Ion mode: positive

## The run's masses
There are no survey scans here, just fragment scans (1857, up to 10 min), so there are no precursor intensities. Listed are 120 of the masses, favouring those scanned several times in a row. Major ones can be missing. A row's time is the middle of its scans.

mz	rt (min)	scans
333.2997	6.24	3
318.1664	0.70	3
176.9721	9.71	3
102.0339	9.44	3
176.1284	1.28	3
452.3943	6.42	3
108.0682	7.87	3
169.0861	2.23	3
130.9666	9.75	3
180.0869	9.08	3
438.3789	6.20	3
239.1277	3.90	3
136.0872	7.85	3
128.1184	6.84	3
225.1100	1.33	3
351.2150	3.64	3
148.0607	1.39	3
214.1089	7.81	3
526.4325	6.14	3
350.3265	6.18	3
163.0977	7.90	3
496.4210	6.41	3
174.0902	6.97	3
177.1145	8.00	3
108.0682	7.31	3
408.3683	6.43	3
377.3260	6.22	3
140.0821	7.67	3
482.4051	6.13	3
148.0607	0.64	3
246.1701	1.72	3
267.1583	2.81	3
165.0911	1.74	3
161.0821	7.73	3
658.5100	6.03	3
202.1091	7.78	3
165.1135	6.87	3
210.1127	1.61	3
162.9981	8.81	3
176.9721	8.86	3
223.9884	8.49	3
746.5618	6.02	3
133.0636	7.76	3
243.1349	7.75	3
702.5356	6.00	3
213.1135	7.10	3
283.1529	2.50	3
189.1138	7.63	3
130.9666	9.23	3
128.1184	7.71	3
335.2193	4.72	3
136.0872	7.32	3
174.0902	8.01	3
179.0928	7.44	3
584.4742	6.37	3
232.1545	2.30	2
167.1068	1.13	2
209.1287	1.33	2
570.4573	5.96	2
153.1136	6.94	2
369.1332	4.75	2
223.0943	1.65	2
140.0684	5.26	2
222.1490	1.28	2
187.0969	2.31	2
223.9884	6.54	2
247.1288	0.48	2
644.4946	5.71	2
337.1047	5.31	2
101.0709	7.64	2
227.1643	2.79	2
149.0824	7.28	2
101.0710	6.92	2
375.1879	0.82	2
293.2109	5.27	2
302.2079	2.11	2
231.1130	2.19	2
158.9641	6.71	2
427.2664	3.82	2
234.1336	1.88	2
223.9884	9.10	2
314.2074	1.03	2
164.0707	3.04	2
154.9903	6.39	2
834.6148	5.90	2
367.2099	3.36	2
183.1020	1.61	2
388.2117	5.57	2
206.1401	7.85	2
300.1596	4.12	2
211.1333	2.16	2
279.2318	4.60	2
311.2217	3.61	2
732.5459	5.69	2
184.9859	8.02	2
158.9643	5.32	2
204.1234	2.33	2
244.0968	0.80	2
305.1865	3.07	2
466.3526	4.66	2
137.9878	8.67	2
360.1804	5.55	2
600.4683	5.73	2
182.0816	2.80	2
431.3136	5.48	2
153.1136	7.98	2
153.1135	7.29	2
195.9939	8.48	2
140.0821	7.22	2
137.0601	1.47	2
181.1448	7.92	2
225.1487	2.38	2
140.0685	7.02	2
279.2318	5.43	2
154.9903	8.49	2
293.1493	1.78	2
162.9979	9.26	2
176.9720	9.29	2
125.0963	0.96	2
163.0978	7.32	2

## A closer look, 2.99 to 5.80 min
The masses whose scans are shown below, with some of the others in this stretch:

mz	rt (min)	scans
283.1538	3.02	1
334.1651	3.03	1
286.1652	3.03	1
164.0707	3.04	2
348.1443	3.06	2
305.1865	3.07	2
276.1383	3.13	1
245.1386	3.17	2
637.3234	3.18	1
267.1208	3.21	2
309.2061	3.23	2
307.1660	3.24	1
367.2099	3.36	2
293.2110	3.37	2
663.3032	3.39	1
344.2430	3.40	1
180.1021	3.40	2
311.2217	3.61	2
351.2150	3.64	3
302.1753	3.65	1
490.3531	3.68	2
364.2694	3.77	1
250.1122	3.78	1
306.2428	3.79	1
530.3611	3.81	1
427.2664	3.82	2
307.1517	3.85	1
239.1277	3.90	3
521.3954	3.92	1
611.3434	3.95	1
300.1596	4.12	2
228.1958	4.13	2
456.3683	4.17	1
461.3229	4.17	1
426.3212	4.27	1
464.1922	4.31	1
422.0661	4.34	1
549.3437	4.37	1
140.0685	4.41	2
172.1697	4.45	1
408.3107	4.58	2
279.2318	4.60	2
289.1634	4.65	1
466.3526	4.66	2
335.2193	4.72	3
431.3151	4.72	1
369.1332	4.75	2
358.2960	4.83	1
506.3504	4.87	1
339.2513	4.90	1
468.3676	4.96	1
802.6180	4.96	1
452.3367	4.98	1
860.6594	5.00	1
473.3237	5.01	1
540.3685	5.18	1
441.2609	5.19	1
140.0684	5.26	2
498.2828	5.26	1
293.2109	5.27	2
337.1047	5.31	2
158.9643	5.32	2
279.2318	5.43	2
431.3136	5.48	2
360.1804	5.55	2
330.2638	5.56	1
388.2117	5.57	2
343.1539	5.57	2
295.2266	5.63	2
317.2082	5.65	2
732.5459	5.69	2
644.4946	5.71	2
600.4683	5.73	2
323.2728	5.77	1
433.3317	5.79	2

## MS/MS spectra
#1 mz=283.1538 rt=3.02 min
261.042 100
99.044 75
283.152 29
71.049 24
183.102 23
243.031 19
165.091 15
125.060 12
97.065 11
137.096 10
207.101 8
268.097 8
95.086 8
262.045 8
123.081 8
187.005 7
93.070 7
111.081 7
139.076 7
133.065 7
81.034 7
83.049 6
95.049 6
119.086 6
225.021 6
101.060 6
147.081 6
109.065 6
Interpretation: Composition C15H23O5+; not identified further. A better scan would help confirm this. Confidence 0.91.
Chance of each structure for C15H22O5 [M+H]+: 2,5,8,11,14-Pentadecanepentone, CC(=O)CCC(=O)CCC(=O)CCC(=O)CCC(C)=O 11% | 4,4-bis(2-oxopropyl)nonane-2,5,8-trione, CC(=O)CCC(=O)C(CC(C)=O)(CC(C)=O)CC(C)=O 5% | not listed 84%
Peak assignments: 71.049 C4H7O+ | 81.034 C5H5O+ | 83.049 C5H7O+ | 93.070 C7H9+ | 95.049 C6H7O+ | 95.086 C7H11+ | 97.065 C6H9O+ | 99.044 C5H7O2+ | 101.060 C5H9O2+ | 109.065 C7H9O+ | 111.081 C7H11O+ | 119.086 C9H11+ | 123.081 C8H11O+ | 125.060 C7H9O2+ | 133.065 C9H9O+ | 137.096 C9H13O+ | 139.076 C8H11O2+ | 147.081 C10H11O+ | 165.091 C10H13O2+ | 183.102 C10H15O3+ | 207.101 C12H15O3+ (loss of C3H8O2) | 283.152 C15H23O5+ precursor

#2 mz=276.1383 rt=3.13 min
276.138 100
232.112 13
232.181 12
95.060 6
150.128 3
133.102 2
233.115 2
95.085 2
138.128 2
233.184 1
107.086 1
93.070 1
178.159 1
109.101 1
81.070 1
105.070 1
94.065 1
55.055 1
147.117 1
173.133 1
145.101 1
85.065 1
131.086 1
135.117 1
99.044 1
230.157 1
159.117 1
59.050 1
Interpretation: Tentative composition C19H18NO+. A better scan would help confirm this.

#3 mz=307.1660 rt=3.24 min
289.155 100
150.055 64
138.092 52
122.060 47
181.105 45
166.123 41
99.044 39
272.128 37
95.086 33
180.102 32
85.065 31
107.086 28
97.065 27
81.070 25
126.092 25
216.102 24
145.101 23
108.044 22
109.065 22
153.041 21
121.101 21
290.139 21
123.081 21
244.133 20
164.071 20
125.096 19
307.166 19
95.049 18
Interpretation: Tentative composition C16H23N2O4+. A better scan would help confirm this. Confidence 0.89.
Peak assignments: 81.070 C6H9+ | 85.065 C5H9O+ | 95.049 C6H7O+ | 95.086 C7H11+ | 97.065 C6H9O+ | 99.044 C5H7O2+ | 107.086 C8H11+ | 108.044 C6H6NO+ | 109.065 C7H9O+ | 121.101 C9H13+ | 122.060 C7H8NO+ | 123.081 C8H11O+ | 125.096 C8H13O+ | 126.092 C7H12NO+ | 138.092 C8H12NO+ | 145.101 C11H13+ | 150.055 C8H8NO2+ | 164.071 C9H10NO2+ | 166.123 C10H16NO+ | 180.102 C10H14NO2+ | 216.102 C13H14NO2+ (loss of C3H9NO2) | 244.133 C15H18NO2+ (loss of CH5NO2) | 272.128 C16H18NO3+ (loss of H2O + NH3) | 289.155 C16H21N2O3+ (loss of H2O) | 290.139 C16H20NO4+ (loss of NH3) | 307.166 C16H23N2O4+ precursor

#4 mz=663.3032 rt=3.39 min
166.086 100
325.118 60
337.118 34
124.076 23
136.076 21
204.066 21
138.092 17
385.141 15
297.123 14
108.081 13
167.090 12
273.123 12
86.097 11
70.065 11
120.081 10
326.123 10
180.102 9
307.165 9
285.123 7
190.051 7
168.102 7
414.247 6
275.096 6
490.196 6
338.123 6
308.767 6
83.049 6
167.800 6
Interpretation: Likely formula C35H42N4O9 ([M+H]+, ion C35H43N4O9+). Confidence 0.73.
Chance of each structure for C35H42N4O9 [M+H]+: COC(=O)C1C(=O)c2c([nH]c(Cc3[nH]c(C=O)c(C)c3CCO)c2C)C1c1[nH]c(CC2NC(=O)C(CCO)=C2C)c(C)c1CCC(=O)O (in silico) 13% | CC(=O)CCc1c(C2c3[nH]c(Cc4[nH]c(C=O)c(C)c4CCO)c(C)c3C(=O)C2C(=O)O)[nH]c(CC2NC(=O)C(C(O)CO)=C2C)c1C 3% | not listed 84%
Peak assignments: 70.065 C4H8N+ | 83.049 C5H7O+ | 86.097 C5H12N+ | 108.081 C7H10N+ | 120.081 C8H10N+ | 124.076 C7H10NO+ | 136.076 C8H10NO+ | 138.092 C8H12NO+ | 166.086 C9H12NO2+ | 168.102 C9H14NO2+ | 180.102 C10H14NO2+ | 190.051 C10H8NO3+ | 204.066 C11H10NO3+ | 273.123 C15H17N2O3+ | 285.123 C16H17N2O3+ | 297.123 C17H17N2O3+ | 307.165 C16H23N2O4+ | 325.118 C18H17N2O4+ | 337.118 C19H17N2O4+ | 385.141 C20H21N2O6+ | 490.196 C27H28N3O6+

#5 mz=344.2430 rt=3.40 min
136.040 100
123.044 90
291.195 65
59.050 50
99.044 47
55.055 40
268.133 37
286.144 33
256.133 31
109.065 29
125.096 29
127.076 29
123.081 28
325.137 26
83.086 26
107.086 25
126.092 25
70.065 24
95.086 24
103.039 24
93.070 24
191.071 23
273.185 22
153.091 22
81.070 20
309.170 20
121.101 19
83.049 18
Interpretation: Tentative composition C18H34NO5+. Confidence 0.83.
Peak assignments: 55.055 C4H7+ | 59.050 C3H7O+ | 70.065 C4H8N+ | 81.070 C6H9+ | 83.049 C5H7O+ | 83.086 C6H11+ | 93.070 C7H9+ | 95.086 C7H11+ | 99.044 C5H7O2+ | 103.039 C4H7O3+ | 107.086 C8H11+ | 109.065 C7H9O+ | 121.101 C9H13+ | 123.044 C7H7O2+ | 123.081 C8H11O+ | 125.096 C8H13O+ | 126.092 C7H12NO+ | 127.076 C7H11O2+ | 136.040 C7H6NO2+ | 153.091 C9H13O2+ | 273.185 C18H25O2+ | 291.195 C18H27O3+ (loss of 2 H2O + NH3)

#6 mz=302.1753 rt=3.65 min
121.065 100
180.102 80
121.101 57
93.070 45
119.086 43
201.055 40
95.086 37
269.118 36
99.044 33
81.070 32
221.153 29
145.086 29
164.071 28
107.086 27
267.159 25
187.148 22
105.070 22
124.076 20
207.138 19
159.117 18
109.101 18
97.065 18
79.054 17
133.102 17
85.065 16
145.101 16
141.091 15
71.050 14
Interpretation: Tentative composition C18H24NO3+. Confidence 0.59.
Peak assignments: 71.050 C4H7O+ | 79.054 C6H7+ | 81.070 C6H9+ | 85.065 C5H9O+ | 93.070 C7H9+ | 95.086 C7H11+ | 97.065 C6H9O+ | 99.044 C5H7O2+ | 105.070 C8H9+ | 107.086 C8H11+ | 109.101 C8H13+ | 119.086 C9H11+ | 121.065 C8H9O+ | 121.101 C9H13+ | 124.076 C7H10NO+ | 133.102 C10H13+ | 141.091 C8H13O2+ | 145.086 C7H13O3+ | 145.101 C11H13+ | 159.117 C12H15+ | 164.071 C9H10NO2+ | 180.102 C10H14NO2+ | 187.148 C14H19+ | 201.055 C12H9O3+ | 207.138 C13H19O2+ (loss of C5H5NO) | 221.153 C14H21O2+ (loss of C4H3NO)

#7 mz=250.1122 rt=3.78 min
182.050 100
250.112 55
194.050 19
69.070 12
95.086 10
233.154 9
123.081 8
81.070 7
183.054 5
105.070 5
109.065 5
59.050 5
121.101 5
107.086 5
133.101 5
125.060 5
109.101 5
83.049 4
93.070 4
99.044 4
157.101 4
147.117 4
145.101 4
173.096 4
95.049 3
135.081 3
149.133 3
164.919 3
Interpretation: Likely formula C11H15N5S ([M+H]+, ion C11H16N5S+). A better scan would help confirm this. Confidence 0.73.
Chance of each structure for C11H15N5S [M+H]+: N-(3-methylbut-2-enyl)-2-methylsulfanyl-7H-purin-6-amine, CSc1nc(NCC=C(C)C)c2[nH]cnc2n1 30% | not listed 70%
Peak assignments: 69.070 C5H9+ | 81.070 C6H9+ | 93.070 C7H9+ | 95.086 C7H11+ | 105.070 C8H9+ | 107.086 C8H11+ | 109.101 C8H13+ | 182.050 C6H8N5S+ (loss of C5H8) | 194.050 C7H8N5S+ (loss of C4H8) | 250.112 C11H16N5S+ precursor

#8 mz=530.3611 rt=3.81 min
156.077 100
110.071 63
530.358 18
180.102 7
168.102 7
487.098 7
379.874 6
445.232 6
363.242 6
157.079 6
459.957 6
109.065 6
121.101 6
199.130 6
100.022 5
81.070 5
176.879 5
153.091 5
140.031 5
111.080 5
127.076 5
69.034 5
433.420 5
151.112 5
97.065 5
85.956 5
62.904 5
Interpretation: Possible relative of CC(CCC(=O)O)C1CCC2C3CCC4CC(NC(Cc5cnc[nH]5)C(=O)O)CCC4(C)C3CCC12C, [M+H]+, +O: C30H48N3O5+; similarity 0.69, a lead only. By mass alone: 156.077 C6H10N3O2+, 127.076 C7H11O2+, 121.101 C9H13+, 111.080 C7H11O+, 110.071 C5H8N3+, 109.065 C7H9O+, 81.070 C6H9+, 69.034 C4H5O+.

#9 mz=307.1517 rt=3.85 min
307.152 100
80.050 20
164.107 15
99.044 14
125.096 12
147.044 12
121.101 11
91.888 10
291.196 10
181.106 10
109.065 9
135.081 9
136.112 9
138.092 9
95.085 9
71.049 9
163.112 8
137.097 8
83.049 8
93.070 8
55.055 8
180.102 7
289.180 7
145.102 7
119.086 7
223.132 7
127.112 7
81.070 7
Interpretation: Likely formula C15H24O5 ([M+Na]+, ion C15H24NaO5+). This ion alone may not settle the call. Confidence 0.76.
Peak assignments: 55.055 C4H7+ | 71.049 C4H7O+ | 81.070 C6H9+ | 83.049 C5H7O+ | 93.070 C7H9+ | 95.085 C7H11+ | 99.044 C5H7O2+ | 109.065 C7H9O+ | 119.086 C9H11+ | 121.101 C9H13+ | 125.096 C8H13O+ | 127.112 C8H15O+ | 135.081 C9H11O+ | 137.097 C9H13O+ | 145.102 C11H13+ | 147.044 C9H7O2+ | 163.112 C11H15O+ | 223.132 C13H19O3+ (loss of C2H5NaO2) | 307.152 C15H24NaO5+ precursor

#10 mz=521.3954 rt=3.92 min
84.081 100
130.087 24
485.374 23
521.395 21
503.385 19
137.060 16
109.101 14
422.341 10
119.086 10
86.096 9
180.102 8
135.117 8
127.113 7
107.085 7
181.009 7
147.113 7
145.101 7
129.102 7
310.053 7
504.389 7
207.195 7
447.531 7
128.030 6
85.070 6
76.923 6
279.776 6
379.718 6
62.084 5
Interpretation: [M+H]+ of C30H52N2O5; a weak lead is CC(CCC(=O)NCCCCC(N)C(=O)O)C1CCC2C3CCC4CC(O)CCC4(C)C3CC(O)C12C or something close to it. Confidence 0.66.
Chance of each structure for C30H52N2O5 [M+H]+: CC(CCC(=O)NCCCCC(N)C(=O)O)C1CCC2C3CCC4CC(O)CCC4(C)C3CC(O)C12C 6% | CC(CCC(=O)NCCCCC(N)C(=O)O)C1CCC2C3C(O)CC4CC(O)CCC4(C)C3CCC12C (in silico) 5% | Lys-DCA, CC(CCC(=O)NC(CCCCN)C(=O)O)C1CCC2C3CCC4CC(O)CCC4(C)C3CC(O)C12C 5% | not listed 84%
Peak assignments: 84.081 C5H10N+ | 86.096 C5H12N+ | 107.085 C8H11+ | 109.101 C8H13+ | 119.086 C9H11+ | 127.113 C8H15O+ | 129.102 C6H13N2O+ | 130.087 C6H12NO2+ | 135.117 C10H15+ | 137.060 C8H9O2+ | 145.101 C11H13+ | 147.113 C6H15N2O2+ | 180.102 C10H14NO2+ | 422.341 C29H44NO+ | 485.374 C30H49N2O3+ (loss of 2 H2O) | 503.385 C30H51N2O4+ (loss of H2O) | 521.395 C30H53N2O5+ precursor

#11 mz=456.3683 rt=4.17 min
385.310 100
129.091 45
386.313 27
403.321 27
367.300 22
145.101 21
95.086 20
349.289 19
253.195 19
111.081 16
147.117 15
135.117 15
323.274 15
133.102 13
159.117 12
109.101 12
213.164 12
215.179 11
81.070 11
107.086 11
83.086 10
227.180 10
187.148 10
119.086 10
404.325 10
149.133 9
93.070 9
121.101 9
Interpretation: [M+NH4]+ of C26H46O5; a weak lead is CC(O)C(O)CCC(C)C1CCC2C3C(O)CC4CC(O)CCC4(C)C3CC(O)C12C or something close to it. Confidence 0.52. Class: Steroids and steroid derivatives.
Chance of each structure for C26H46O5 [M+NH4]+: CC(O)C(O)CCC(C)C1CCC2C3C(O)CC4CC(O)CCC4(C)C3CC(O)C12C 22% | CC(CCC(O)CCO)C1CCC2C3C(O)CC4CC(O)CCC4(C)C3CC(O)C12C 13% | not listed 65%
Peak assignments: 81.070 C6H9+ | 83.086 C6H11+ | 93.070 C7H9+ | 95.086 C7H11+ | 107.086 C8H11+ | 109.101 C8H13+ | 111.081 C7H11O+ | 119.086 C9H11+ | 121.101 C9H13+ | 129.091 C7H13O2+ | 133.102 C10H13+ | 135.117 C10H15+ | 145.101 C11H13+ | 147.117 C11H15+ | 149.133 C11H17+ | 159.117 C12H15+ | 187.148 C14H19+ | 213.164 C16H21+ | 215.179 C16H23+ | 227.180 C17H23+ | 323.274 C24H35+ | 367.300 C26H39O+ | 385.310 C26H41O2+ | 403.321 C26H43O3+ (loss of 2 H2O + NH3)

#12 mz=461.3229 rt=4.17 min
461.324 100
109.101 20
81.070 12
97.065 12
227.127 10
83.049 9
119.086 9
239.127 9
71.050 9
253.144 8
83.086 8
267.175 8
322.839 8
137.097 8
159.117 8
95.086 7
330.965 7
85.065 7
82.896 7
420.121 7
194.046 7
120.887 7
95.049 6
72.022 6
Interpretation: Comes out with scan 11, and together they fit one molecule, C26H46O5, as [M+NH4]+ there and [M+Na]+ here. Going by this scan only: [M+Na]+ of C26H46O5; a weak lead is CC(CCC(O)CCO)C1CCC2C3C(O)CC4CC(O)CCC4(C)C3CC(O)C12C or something close to it. This ion alone may not settle the call. Confidence 0.64.
Peak assignments: 71.050 C4H7O+ | 81.070 C6H9+ | 83.049 C5H7O+ | 83.086 C6H11+ | 85.065 C5H9O+ | 95.049 C6H7O+ | 95.086 C7H11+ | 97.065 C6H9O+ | 109.101 C8H13+ | 119.086 C9H11+ | 137.097 C9H13O+ | 159.117 C12H15+ | 239.127 C13H19O4+ | 253.144 C14H21O4+ | 461.324 C26H46NaO5+ precursor

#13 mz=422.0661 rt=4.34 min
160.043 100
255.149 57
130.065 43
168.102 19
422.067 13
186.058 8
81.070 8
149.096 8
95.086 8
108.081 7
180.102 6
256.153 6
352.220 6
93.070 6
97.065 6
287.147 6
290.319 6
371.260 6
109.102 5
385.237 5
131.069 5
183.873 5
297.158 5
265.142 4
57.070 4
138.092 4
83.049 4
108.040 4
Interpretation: By mass alone: 149.096 C10H13O+, 130.065 C9H8N+, 109.102 C8H13+, 108.081 C7H10N+, 97.065 C6H9O+, 95.086 C7H11+, 93.070 C7H9+, 81.070 C6H9+.

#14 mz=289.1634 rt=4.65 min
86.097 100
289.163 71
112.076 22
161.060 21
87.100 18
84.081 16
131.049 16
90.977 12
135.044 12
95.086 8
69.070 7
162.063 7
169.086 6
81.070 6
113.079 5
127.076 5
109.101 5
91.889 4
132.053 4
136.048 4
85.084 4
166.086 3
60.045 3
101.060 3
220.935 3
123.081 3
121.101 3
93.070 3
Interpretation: By mass alone: 112.076 C6H10NO+, 95.086 C7H11+, 86.097 C5H12N+, 84.081 C5H10N+, 81.070 C6H9+, 69.070 C5H9+.

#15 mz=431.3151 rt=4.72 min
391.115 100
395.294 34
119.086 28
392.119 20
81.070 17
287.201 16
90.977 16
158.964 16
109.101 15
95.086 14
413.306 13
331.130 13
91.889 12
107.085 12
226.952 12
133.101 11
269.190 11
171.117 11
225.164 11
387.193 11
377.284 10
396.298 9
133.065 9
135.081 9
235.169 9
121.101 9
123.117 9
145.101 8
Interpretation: Composition C27H43O4+; not identified further. Confidence 0.90.
Peak assignments: 81.070 C6H9+ | 95.086 C7H11+ | 107.085 C8H11+ | 109.101 C8H13+ | 119.086 C9H11+ | 121.101 C9H13+ | 123.117 C9H15+ | 133.065 C9H9O+ | 133.101 C10H13+ | 135.081 C9H11O+ | 145.101 C11H13+ | 171.117 C13H15+ | 225.164 C17H21+ | 235.169 C15H23O2+ | 269.190 C19H25O+ | 287.201 C19H27O2+ | 377.284 C27H37O+ (loss of 3 H2O) | 395.294 C27H39O2+ (loss of 2 H2O) | 413.306 C27H41O3+ (loss of H2O)

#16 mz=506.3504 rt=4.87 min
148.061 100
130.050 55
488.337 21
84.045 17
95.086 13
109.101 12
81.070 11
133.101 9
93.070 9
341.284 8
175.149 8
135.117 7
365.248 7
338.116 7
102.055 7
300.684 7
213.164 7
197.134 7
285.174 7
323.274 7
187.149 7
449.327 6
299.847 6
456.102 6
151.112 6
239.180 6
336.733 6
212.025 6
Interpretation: [M+H]+ of C29H47NO6; a weak lead is glutamylolithocholic acid, CC(CCC(=O)NC(CCC(=O)O)C(=O)O)C1CCC2C3CCC4CC(O)CCC4(C)C3CCC12C or something close to it. Confidence 0.50.
Chance of each structure for C29H47NO6 [M+H]+: glutamylolithocholic acid, CC(CCC(=O)NC(CCC(=O)O)C(=O)O)C1CCC2C3CCC4CC(O)CCC4(C)C3CCC12C 32% | not listed 68%
Peak assignments: 81.070 C6H9+ | 84.045 C4H6NO+ | 93.070 C7H9+ | 95.086 C7H11+ | 102.055 C4H8NO2+ | 109.101 C8H13+ | 130.050 C5H8NO3+ | 133.101 C10H13+ | 135.117 C10H15+ | 148.061 C5H10NO4+ | 151.112 C10H15O+ | 175.149 C13H19+ | 187.149 C14H19+ | 213.164 C16H21+ | 239.180 C18H23+ | 323.274 C24H35+ | 341.284 C24H37O+ | 449.327 C27H45O5+ (loss of C2H3NO) | 488.337 C29H46NO5+ (loss of H2O)

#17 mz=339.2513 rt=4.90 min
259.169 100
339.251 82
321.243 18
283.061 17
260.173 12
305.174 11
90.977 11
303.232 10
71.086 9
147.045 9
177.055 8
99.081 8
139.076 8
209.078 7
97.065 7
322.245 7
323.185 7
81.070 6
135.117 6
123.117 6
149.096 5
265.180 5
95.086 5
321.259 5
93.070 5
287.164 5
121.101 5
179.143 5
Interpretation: Tentative composition C18H36NaO4+. A better scan would help confirm this.

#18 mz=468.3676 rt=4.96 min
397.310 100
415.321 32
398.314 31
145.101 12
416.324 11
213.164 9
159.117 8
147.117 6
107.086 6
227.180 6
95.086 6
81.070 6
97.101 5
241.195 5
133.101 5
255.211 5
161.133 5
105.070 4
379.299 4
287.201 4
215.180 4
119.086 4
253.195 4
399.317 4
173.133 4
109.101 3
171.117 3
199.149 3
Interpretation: Level 2: trihydroxycholestanoic acid | C27H46O5 | [M+NH4]+ | CC(CCCC(C)C1CCC2C3C(O)CC4CC(O)CCC4(C)C3CC(O)C12C)C(=O)O.
Peak assignments: 81.070 C6H9+ | 95.086 C7H11+ | 97.101 C7H13+ | 105.070 C8H9+ | 107.086 C8H11+ | 109.101 C8H13+ | 119.086 C9H11+ | 133.101 C10H13+ | 145.101 C11H13+ | 147.117 C11H15+ | 159.117 C12H15+ | 161.133 C12H17+ | 171.117 C13H15+ | 173.133 C13H17+ | 199.149 C15H19+ | 213.164 C16H21+ | 215.180 C16H23+ | 227.180 C17H23+ | 241.195 C18H25+ | 253.195 C19H25+ | 255.211 C19H27+ | 379.299 C27H39O+ | 397.310 C27H41O2+ | 415.321 C27H43O3+ (loss of 2 H2O + NH3)

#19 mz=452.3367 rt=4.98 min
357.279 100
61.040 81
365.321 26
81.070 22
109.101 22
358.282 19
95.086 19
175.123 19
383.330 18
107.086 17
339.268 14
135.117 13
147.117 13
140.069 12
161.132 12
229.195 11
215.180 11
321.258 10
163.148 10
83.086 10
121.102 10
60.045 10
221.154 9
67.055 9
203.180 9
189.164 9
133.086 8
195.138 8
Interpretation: Likely formula C26H42O5 ([M+NH4]+, ion C26H46NO5+). Confidence 0.88.
Chance of each structure for C26H42O5 [M+NH4]+: CC(=O)OC1CC2CC(O)CCC2(C)C2CCC3(C)C(C(C)CCC(=O)O)CCC3C12 11% | CC(=O)OC1CCC2(C)C(CCC3C2CC(O)C2(C)C(C(C)CCC(=O)O)CCC32)C1 10% | CC(=O)OC1CCC2(C)C(C1)CC(O)C1C2CCC2(C)C(C(C)CCC(=O)O)CCC12 9% | CC(=O)OC1CC2C(CCC3CC(O)CCC32C)C2CCC(C(C)CCC(=O)O)C12C 5% | not listed 65%
Peak assignments: 67.055 C5H7+ | 81.070 C6H9+ | 83.086 C6H11+ | 95.086 C7H11+ | 107.086 C8H11+ | 109.101 C8H13+ | 121.102 C9H13+ | 135.117 C10H15+ | 147.117 C11H15+ | 161.132 C12H17+ | 163.148 C12H19+ | 189.164 C14H21+ | 195.138 C12H19O2+ | 203.180 C15H23+ | 215.180 C16H23+ | 221.154 C14H21O2+ | 229.195 C17H25+ | 321.258 C24H33+ | 339.268 C24H35O+ | 357.279 C24H37O2+

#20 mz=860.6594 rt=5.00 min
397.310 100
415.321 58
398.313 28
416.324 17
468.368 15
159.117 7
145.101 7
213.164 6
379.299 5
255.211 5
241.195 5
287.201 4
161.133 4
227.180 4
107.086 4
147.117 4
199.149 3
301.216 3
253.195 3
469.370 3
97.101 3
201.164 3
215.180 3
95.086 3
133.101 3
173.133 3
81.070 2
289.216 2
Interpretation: By mass alone: 159.117 C12H15+, 145.101 C11H13+.

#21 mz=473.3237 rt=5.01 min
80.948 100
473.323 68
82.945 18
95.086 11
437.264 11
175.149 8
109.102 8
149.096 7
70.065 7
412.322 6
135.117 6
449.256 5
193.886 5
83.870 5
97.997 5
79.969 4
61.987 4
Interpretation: Comes out with scan 18, and the two masses fit one molecule, C27H46O5, as [M+NH4]+ there and [M+Na]+ here. That would make the ion C27H46NaO5+.

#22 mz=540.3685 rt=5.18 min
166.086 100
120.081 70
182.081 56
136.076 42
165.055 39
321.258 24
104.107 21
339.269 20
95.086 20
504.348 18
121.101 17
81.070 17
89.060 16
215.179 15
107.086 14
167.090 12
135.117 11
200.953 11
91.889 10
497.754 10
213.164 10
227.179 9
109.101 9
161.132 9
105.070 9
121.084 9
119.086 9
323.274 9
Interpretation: [M+H]+ of C33H49NO5; a weak lead is tyrosinolithocholic acid, CC(CCC(=O)NC(Cc1ccc(O)cc1)C(=O)O)C1CCC2C3CCC4CC(O)CCC4(C)C3CCC12C or something close to it. Confidence 0.52.
Chance of each structure for C33H49NO5 [M+H]+: tyrosinolithocholic acid, CC(CCC(=O)NC(Cc1ccc(O)cc1)C(=O)O)C1CCC2C3CCC4CC(O)CCC4(C)C3CCC12C 32% | CC(CCC(=O)NC(Cc1ccc(O)cc1)C(=O)O)C1CCC2C3C(O)CC4CCCCC4(C)C3CCC12C (in silico) 4% | not listed 64%
Peak assignments: 81.070 C6H9+ | 95.086 C7H11+ | 104.107 C5H14NO+ | 105.070 C8H9+ | 107.086 C8H11+ | 109.101 C8H13+ | 119.086 C9H11+ | 120.081 C8H10N+ | 121.101 C9H13+ | 135.117 C10H15+ | 136.076 C8H10NO+ | 161.132 C12H17+ | 165.055 C9H9O3+ | 166.086 C9H12NO2+ | 182.081 C9H12NO3+ | 213.164 C16H21+ | 215.179 C16H23+ | 227.179 C17H23+ | 321.258 C24H33+ | 323.274 C24H35+ | 339.269 C24H35O+ | 504.348 C33H46NO3+ (loss of 2 H2O)

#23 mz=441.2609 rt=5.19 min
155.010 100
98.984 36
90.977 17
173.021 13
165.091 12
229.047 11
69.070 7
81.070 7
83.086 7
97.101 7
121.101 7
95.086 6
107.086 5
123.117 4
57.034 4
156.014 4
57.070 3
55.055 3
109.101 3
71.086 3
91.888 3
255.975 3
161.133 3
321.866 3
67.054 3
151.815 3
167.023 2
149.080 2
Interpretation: A weak lead: LPG O-14:1, C20H41O8P, [M+H]+. Confidence 0.62.
Peak assignments: 69.070 C5H9+ | 81.070 C6H9+ | 83.086 C6H11+ | 95.086 C7H11+ | 97.101 C7H13+ | 98.984 H4O4P+ | 107.086 C8H11+ | 121.101 C9H13+ | 155.010 C3H8O5P+ | 165.091 C10H13O2+ | 173.021 C3H10O6P+ | 229.047 C6H14O7P+

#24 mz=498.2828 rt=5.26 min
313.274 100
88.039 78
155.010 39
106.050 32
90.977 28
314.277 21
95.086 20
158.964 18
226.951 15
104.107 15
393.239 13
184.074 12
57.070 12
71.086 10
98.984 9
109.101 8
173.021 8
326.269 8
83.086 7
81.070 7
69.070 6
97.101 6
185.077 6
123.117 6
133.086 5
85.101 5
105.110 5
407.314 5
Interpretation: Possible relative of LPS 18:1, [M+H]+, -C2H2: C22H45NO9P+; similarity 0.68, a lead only. Tentative formulas, best first: C22H45NO9P+ 0.59; C24H45KNO7+ 0.09. Top candidate: [M+H]+ of C22H44NO9P. Assuming C22H45NO9P+: assigned ions: 393.239 C19H38O6P+, 326.269 C19H36NO3+, 313.274 C19H37O3+, 184.074 C5H15NO4P+, 173.021 C3H10O6P+, 155.010 C3H8O5P+, 133.086 C6H13O3+, 123.117 C9H15+, 109.101 C8H13+, 106.050 C3H8NO3+, 104.107 C5H14NO+, 98.984 H4O4P+, 97.101 C7H13+, 95.086 C7H11+, 88.039 C3H6NO2+, 85.101 C6H13+, 83.086 C6H11+, 81.070 C6H9+, 71.086 C5H11+, 69.070 C5H9+, 57.070 C4H9+.

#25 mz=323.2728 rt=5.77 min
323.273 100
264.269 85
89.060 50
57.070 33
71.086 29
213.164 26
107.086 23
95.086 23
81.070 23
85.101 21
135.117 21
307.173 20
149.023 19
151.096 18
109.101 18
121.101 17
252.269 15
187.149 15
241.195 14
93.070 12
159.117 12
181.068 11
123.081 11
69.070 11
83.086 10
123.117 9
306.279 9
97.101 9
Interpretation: Tentative composition C24H35+. This ion alone may not settle the call. Confidence 0.71.
Peak assignments: 57.070 C4H9+ | 69.070 C5H9+ | 71.086 C5H11+ | 81.070 C6H9+ | 83.086 C6H11+ | 85.101 C6H13+ | 93.070 C7H9+ | 95.086 C7H11+ | 97.101 C7H13+ | 107.086 C8H11+ | 109.101 C8H13+ | 121.101 C9H13+ | 123.117 C9H15+ | 135.117 C10H15+ | 159.117 C12H15+ | 187.149 C14H19+ | 213.164 C16H21+ | 241.195 C18H25+ (loss of C6H10) | 323.273 C24H35+ precursor

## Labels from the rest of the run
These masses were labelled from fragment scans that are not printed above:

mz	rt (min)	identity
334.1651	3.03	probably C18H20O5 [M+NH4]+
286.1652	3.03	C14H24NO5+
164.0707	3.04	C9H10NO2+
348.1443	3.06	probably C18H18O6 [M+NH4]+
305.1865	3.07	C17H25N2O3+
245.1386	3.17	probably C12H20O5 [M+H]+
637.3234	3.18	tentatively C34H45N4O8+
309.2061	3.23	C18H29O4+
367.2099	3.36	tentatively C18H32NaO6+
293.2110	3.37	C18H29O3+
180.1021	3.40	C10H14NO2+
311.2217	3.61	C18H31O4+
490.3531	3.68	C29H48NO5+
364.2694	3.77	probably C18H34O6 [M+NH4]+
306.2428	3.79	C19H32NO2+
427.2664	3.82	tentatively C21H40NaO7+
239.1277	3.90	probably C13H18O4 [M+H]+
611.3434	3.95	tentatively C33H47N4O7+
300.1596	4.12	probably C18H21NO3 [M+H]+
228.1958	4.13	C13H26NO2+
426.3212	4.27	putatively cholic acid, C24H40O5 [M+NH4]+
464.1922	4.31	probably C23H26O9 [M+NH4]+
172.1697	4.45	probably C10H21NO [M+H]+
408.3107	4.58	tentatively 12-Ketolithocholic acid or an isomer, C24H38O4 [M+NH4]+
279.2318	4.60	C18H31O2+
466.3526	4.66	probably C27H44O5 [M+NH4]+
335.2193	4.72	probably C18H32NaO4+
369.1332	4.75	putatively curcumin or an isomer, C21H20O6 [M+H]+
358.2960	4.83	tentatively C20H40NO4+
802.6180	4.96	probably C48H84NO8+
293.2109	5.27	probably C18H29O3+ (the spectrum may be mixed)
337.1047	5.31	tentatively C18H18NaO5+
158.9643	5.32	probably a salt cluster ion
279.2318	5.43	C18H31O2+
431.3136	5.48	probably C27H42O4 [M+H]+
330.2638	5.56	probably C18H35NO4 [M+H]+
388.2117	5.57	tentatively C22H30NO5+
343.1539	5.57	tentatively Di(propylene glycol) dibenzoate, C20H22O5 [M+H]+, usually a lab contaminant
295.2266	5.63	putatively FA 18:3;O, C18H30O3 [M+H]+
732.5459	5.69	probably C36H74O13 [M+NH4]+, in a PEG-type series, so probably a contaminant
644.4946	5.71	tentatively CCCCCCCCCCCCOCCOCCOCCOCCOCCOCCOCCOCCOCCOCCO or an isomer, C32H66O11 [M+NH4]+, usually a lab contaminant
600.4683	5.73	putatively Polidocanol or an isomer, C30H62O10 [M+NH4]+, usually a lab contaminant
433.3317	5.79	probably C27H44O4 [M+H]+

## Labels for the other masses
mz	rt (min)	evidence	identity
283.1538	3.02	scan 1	probably C15H23O5+
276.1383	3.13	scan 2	tentatively C19H18NO+
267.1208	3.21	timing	probably [M+Na]+ of the molecule that gives 245.1386 (C12H20O5)
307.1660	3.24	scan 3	tentatively C16H23N2O4+
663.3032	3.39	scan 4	probably C35H42N4O9 [M+H]+
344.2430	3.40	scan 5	tentatively C18H34NO5+
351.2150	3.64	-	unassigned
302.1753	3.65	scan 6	tentatively C18H24NO3+
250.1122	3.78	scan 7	probably C11H15N5S [M+H]+
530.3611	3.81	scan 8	unassigned
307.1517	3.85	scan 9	probably C15H24O5 [M+Na]+
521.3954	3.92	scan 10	tentatively CC(CCC(=O)NCCCCC(N)C(=O)O)C1CCC2C3CCC4CC(O)CCC4(C)C3CC(O)C12C or an isomer, C30H52N2O5 [M+H]+
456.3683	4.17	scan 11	tentatively CC(O)C(O)CCC(C)C1CCC2C3C(O)CC4CC(O)CCC4(C)C3CC(O)C12C or an isomer, C26H46O5 [M+NH4]+
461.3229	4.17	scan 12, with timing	tentatively CC(CCC(O)CCO)C1CCC2C3C(O)CC4CC(O)CCC4(C)C3CC(O)C12C or an isomer, C26H46O5 [M+Na]+, though it may just be [M+Na]+ of the molecule that gives 456.3683 (C26H46O5)
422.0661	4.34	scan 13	unassigned
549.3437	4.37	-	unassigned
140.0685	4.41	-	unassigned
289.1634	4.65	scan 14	unassigned
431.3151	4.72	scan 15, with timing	probably [M+H-H2O]+ of the molecule that gives 466.3526 (C27H44O5)
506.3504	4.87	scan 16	tentatively glutamylolithocholic acid or an isomer, C29H47NO6 [M+H]+
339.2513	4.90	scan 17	tentatively C18H36NaO4+
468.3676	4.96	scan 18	putatively trihydroxycholestanoic acid, C27H46O5 [M+NH4]+
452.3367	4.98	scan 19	probably C26H42O5 [M+NH4]+
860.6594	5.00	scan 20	unassigned
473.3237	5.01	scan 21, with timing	probably [M+Na]+ of the molecule that gives 468.3676 (putatively trihydroxycholestanoic acid)
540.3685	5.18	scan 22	tentatively tyrosinolithocholic acid or an isomer, C33H49NO5 [M+H]+
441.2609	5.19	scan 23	tentatively LPG O-14:1, C20H41O8P [M+H]+
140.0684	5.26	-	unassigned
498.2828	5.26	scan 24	unassigned
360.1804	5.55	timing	probably [M+NH4]+ of the molecule that gives 343.1539 (tentatively Di(propylene glycol) dibenzoate), usually a lab contaminant
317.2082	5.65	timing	probably [M+Na]+ of the molecule that gives 295.2266 (putatively FA 18:3;O)
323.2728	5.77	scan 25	tentatively C24H35+

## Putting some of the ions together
- At 3.17 min, 2 masses probably come from one molecule, C12H20O5: 245.1386 [M+H]+ and 267.1208 [M+Na]+.
- At 4.66 min, 2 masses probably come from one molecule, C27H44O5: 466.3526 [M+NH4]+ and 431.3151 [M+H-H2O]+.
- At 4.96 min, 2 masses probably come from one molecule, putatively trihydroxycholestanoic acid (C27H46O5): 468.3676 [M+NH4]+ and 473.3237 [M+Na]+.
- At 5.57 min, 2 masses probably come from one molecule, tentatively Di(propylene glycol) dibenzoate (C20H22O5), usually a lab contaminant: 343.1539 [M+H]+ and 360.1804 [M+NH4]+.
- At 5.63 min, 2 masses probably come from one molecule, putatively FA 18:3;O (C18H30O3): 295.2266 [M+H]+ and 317.2082 [M+Na]+.